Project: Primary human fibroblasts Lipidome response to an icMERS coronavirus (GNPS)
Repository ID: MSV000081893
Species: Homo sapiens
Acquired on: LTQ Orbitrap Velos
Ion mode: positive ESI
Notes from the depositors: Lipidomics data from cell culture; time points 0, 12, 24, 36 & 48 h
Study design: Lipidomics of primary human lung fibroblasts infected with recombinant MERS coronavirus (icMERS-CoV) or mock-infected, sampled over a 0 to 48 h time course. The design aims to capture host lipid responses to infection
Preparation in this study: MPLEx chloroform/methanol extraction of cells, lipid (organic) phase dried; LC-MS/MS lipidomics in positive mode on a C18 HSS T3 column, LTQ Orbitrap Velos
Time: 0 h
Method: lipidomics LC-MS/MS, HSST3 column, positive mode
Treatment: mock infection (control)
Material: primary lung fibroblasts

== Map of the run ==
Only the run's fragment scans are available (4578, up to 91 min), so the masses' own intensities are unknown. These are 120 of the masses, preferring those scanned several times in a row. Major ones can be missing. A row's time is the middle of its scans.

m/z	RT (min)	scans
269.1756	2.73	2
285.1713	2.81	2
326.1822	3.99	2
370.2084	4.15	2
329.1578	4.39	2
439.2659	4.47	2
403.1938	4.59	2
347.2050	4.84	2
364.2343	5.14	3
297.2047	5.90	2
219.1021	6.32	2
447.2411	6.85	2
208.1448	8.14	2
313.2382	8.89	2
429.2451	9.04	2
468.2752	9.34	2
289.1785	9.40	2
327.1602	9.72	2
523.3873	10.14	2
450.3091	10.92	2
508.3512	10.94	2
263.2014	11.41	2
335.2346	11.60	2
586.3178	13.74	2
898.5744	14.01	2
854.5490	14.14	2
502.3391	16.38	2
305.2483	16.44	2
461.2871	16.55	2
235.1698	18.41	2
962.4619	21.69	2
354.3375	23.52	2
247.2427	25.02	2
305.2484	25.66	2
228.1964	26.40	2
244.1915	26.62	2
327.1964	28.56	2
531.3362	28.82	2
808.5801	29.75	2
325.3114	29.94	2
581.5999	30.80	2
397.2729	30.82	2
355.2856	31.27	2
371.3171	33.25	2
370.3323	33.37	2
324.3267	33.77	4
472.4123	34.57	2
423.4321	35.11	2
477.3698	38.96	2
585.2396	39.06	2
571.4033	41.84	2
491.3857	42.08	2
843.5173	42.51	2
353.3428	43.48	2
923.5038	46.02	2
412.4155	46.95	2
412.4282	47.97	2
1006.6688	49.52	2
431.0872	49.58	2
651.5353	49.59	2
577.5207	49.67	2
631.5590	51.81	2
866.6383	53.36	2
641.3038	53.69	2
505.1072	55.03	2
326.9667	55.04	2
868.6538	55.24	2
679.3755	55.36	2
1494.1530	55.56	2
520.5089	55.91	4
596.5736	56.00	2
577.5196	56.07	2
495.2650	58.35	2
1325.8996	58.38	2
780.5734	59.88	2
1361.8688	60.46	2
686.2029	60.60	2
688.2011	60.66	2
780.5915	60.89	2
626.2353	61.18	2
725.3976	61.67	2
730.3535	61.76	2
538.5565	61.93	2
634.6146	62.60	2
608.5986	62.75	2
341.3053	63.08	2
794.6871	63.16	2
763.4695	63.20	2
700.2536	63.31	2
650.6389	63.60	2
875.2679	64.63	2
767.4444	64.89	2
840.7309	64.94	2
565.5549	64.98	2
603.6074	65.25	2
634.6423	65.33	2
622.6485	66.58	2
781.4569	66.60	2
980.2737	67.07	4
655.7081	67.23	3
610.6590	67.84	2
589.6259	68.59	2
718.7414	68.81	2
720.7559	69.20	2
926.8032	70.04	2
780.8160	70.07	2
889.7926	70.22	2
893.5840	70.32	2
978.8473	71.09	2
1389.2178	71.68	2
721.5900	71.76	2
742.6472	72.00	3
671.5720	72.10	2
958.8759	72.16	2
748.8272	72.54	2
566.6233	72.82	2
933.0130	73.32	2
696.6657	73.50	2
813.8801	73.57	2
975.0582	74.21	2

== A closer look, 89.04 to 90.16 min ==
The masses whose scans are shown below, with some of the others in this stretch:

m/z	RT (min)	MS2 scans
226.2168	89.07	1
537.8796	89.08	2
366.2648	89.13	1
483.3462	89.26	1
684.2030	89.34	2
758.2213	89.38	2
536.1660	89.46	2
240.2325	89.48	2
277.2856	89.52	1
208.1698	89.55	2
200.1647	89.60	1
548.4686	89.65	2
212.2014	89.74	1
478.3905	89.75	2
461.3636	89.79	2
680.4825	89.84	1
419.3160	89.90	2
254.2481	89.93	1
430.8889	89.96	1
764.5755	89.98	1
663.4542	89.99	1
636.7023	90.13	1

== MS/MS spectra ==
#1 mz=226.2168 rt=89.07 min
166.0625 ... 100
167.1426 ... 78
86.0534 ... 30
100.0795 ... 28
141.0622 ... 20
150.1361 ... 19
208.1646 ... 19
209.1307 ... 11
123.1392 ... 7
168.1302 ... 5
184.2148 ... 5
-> Ion formula probably C14H28NO+. Another ion of the same compound would help confirm this. Some main peaks are unassigned, so the spectrum may be mixed.

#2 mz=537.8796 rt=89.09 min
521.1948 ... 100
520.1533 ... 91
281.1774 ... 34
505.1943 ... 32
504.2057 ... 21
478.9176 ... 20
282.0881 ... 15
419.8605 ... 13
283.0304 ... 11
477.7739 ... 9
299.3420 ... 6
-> Likely inorganic or metal-containing ion. This scan alone may not settle the call. Estimated probability 0.78.

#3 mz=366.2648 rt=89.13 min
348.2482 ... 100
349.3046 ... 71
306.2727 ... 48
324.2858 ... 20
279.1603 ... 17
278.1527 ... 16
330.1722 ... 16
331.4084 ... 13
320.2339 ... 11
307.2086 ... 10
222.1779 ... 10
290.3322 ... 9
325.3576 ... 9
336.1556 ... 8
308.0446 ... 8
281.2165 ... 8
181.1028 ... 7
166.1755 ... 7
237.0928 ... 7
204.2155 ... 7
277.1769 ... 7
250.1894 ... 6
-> Ion formula probably C21H36NO4+. Some main peaks are unassigned, so the spectrum may be mixed.

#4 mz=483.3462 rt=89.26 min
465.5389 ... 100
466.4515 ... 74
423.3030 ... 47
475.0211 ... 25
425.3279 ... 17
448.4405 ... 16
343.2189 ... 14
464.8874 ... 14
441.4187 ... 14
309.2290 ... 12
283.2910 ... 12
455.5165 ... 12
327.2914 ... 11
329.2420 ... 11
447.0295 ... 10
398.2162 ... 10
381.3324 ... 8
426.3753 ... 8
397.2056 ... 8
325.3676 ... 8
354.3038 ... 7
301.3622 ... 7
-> Ion formula probably C29H48NaO4+. Another ion of the same compound would help confirm this.

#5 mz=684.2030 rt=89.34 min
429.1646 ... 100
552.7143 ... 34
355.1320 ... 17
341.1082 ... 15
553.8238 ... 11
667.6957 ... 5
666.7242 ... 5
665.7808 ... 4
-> Likely siloxane background ion. This scan alone may not settle the call. Estimated probability 0.93.

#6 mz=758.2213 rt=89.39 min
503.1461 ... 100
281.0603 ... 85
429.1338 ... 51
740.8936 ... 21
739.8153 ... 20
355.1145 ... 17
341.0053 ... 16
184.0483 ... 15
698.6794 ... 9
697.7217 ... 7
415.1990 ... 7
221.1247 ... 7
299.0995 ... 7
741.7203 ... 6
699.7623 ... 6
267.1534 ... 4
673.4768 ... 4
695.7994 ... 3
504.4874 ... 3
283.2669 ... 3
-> Likely siloxane background ion. This scan alone may not settle the call. Estimated probability 0.93.

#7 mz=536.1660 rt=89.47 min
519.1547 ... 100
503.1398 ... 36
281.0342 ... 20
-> Likely siloxane background ion. This scan alone may not settle the call. Estimated probability 0.93.

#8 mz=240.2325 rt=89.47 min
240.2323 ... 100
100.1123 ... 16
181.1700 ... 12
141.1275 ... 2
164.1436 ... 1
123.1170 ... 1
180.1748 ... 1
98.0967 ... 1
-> Ion formula probably C15H30NO+. Estimated probability 0.64.
Peak formulas, by exact mass:
  m/z 100.1123 C6H14N+ (C9H16O lost)
  m/z 123.1170 C9H15+ (C6H15NO lost)
  m/z 141.1275 C9H17O+ (C6H13N lost)
  m/z 240.2323 C15H30NO+ precursor

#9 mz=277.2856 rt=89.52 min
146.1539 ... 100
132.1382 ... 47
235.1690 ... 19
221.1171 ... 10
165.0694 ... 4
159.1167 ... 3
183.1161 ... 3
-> Small ions: 146.1539 C8H20NO+, 132.1382 C7H18NO+.

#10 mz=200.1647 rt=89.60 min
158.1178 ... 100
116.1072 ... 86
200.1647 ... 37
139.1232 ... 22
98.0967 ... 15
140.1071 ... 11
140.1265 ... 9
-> C11H22NO2+; most likely C11H21NO2 as [M+H]+. No structure assigned. Estimated probability 0.74.
Peak formulas, by exact mass:
  m/z 98.0967 C6H12N+ (C5H10O2 lost)
  m/z 116.1072 C6H14NO+ (C5H8O lost)
  m/z 140.1071 C8H14NO+ (C3H8O lost)
  m/z 158.1178 C8H16NO2+ (C3H6 lost)
  m/z 200.1647 C11H22NO2+ precursor

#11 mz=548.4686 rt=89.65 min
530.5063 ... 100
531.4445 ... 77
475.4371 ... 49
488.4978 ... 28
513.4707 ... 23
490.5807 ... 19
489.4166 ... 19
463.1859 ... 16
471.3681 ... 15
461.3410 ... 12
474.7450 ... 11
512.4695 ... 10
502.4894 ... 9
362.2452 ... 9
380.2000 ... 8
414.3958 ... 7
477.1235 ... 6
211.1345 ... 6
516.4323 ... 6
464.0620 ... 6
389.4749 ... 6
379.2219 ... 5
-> Ion formula probably C34H62NO4+.

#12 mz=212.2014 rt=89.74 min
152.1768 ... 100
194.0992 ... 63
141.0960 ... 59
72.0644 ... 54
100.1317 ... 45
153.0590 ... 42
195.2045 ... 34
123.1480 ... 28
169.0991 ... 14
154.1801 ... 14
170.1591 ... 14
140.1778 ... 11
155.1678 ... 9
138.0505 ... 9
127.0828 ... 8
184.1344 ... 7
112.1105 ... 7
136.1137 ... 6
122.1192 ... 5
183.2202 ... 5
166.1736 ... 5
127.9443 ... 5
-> Ion formula probably C13H26NO+. Some main peaks are unassigned, so the spectrum may be mixed.

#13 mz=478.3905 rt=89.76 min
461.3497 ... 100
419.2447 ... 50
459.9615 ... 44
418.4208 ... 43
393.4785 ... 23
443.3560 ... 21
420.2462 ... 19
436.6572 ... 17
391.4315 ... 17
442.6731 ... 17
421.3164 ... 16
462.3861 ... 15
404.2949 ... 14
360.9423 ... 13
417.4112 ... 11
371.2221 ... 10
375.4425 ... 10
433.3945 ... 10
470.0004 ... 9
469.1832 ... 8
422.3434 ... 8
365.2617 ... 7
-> Ion formula probably C29H52NO4+.

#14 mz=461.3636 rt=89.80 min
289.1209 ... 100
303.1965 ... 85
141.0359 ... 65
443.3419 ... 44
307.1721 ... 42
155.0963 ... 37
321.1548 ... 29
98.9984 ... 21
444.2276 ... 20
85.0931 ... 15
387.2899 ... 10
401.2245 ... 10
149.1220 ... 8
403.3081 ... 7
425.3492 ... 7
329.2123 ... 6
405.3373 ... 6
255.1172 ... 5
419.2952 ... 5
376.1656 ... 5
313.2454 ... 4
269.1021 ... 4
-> Ion formula probably C29H49O4+. This scan alone may not settle the call. Some main peaks are unassigned, so the spectrum may be mixed.

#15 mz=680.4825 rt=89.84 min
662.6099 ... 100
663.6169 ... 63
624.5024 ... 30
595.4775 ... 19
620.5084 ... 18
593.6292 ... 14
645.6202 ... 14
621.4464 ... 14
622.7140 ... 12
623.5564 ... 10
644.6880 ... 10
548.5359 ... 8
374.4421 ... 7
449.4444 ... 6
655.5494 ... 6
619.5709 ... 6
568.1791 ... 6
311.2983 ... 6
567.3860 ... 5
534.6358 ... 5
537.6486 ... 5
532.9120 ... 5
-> Ion formula probably C42H67NO4P+. Another ion of the same compound would help confirm this.

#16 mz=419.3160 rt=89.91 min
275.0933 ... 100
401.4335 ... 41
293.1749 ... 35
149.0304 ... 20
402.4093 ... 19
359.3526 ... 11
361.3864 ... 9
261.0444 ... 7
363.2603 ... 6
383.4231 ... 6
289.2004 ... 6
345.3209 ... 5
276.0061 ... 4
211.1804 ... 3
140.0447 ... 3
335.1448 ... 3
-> Ion formula probably C26H43O4+. This scan alone may not settle the call. Some main peaks are unassigned, so the spectrum may be mixed.

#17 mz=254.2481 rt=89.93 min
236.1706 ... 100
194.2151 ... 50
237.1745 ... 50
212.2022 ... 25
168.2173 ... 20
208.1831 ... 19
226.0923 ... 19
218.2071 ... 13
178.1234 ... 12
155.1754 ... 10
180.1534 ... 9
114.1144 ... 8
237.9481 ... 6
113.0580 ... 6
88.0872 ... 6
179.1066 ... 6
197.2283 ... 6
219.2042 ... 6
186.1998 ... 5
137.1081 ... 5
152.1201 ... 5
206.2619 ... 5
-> Ion formula probably C16H32NO+. This scan alone may not settle the call. Some main peaks are unassigned, so the spectrum may be mixed.

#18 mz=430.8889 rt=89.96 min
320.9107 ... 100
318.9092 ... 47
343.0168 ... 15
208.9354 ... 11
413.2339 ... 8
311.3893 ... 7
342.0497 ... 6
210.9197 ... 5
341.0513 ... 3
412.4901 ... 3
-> Likely inorganic or metal-containing ion. This scan alone may not settle the call. Estimated probability 0.78.

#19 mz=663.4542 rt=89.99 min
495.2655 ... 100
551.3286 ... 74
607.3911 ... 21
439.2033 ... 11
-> Likely Tris(2,4-di-tert-butylphenyl)phosphate, CC(C)(C)c1ccc(OP(=O)(Oc2ccc(C(C)(C)C)cc2C(C)(C)C)Oc2ccc(C(C)(C)C)cc2C(C)(C)C)c(C(C)(C)C)c1 or a close isomer (C42H63O4P, [M+H]+). Estimated probability 0.75. Likely class: Organic phosphoric acids and derivatives.
Peak formulas, by exact mass:
  m/z 439.2033 C26H32O4P+
  m/z 495.2655 C30H40O4P+ (C12H24 lost)
  m/z 551.3286 C34H48O4P+ (C8H16 lost)
  m/z 607.3911 C38H56O4P+ (C4H8 lost)
Chance of each structure for C42H63O4P [M+H]+:
  Tris(2,4-di-tert-butylphenyl)phosphate, CC(C)(C)c1ccc(OP(=O)(Oc2ccc(C(C)(C)C)cc2C(C)(C)C)Oc2ccc(C(C)(C)C)cc2C(C)(C)C)c(C(C)(C)C)c1, p=49%
  tris(3,5-ditert-butylphenyl) phosphate, CC(C)(C)c1cc(OP(=O)(Oc2cc(C(C)(C)C)cc(C(C)(C)C)c2)Oc2cc(C(C)(C)C)cc(C(C)(C)C)c2)cc(C(C)(C)C)c1, p=4%
  something else, p=47%

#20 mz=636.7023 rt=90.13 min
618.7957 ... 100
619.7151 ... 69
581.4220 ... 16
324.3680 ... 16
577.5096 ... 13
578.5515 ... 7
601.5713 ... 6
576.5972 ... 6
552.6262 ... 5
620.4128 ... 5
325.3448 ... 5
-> Likely inorganic or metal-containing ion. Estimated probability 0.80.

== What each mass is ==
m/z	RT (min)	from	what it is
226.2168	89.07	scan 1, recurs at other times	tentatively C14H28NO+ (the spectrum may be mixed) (perhaps background, or a peak's tail)
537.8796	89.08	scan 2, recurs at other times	probably an inorganic or metal-containing ion (perhaps background, or a peak's tail)
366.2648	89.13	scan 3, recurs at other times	tentatively C21H36NO4+ (the spectrum may be mixed) (perhaps background, or a peak's tail)
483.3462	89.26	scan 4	tentatively C29H48NaO4+
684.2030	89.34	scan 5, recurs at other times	probably a siloxane background ion (perhaps background, or a peak's tail)
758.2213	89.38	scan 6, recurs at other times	probably a siloxane background ion (perhaps background, or a peak's tail)
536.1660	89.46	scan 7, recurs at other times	probably a siloxane background ion (perhaps background, or a peak's tail)
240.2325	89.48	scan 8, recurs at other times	tentatively C15H30NO+ (perhaps background, or a peak's tail)
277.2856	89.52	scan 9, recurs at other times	unknown (perhaps background, or a peak's tail)
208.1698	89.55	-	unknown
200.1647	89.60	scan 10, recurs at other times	probably C11H21NO2 [M+H]+ (perhaps background, or a peak's tail)
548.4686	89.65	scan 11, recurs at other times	tentatively C34H62NO4+ (perhaps background, or a peak's tail)
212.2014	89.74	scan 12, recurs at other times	tentatively C13H26NO+ (the spectrum may be mixed) (perhaps background, or a peak's tail)
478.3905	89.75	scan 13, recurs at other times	tentatively C29H52NO4+ (perhaps background, or a peak's tail)
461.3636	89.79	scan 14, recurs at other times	tentatively C29H49O4+ (the spectrum may be mixed) (perhaps background, or a peak's tail)
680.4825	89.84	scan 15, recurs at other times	tentatively C42H67NO4P+ (perhaps background, or a peak's tail)
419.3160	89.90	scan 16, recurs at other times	tentatively C26H43O4+ (the spectrum may be mixed) (perhaps background, or a peak's tail)
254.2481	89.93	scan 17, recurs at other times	tentatively C16H32NO+ (the spectrum may be mixed) (perhaps background, or a peak's tail)
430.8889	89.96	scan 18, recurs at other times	probably an inorganic or metal-containing ion (perhaps background, or a peak's tail)
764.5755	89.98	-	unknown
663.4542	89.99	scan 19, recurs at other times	likely Tris(2,4-di-tert-butylphenyl)phosphate or an isomer, C42H63O4P [M+H]+, usually a lab contaminant (perhaps background, or a peak's tail)
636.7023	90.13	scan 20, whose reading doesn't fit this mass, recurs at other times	unknown (perhaps background, or a peak's tail)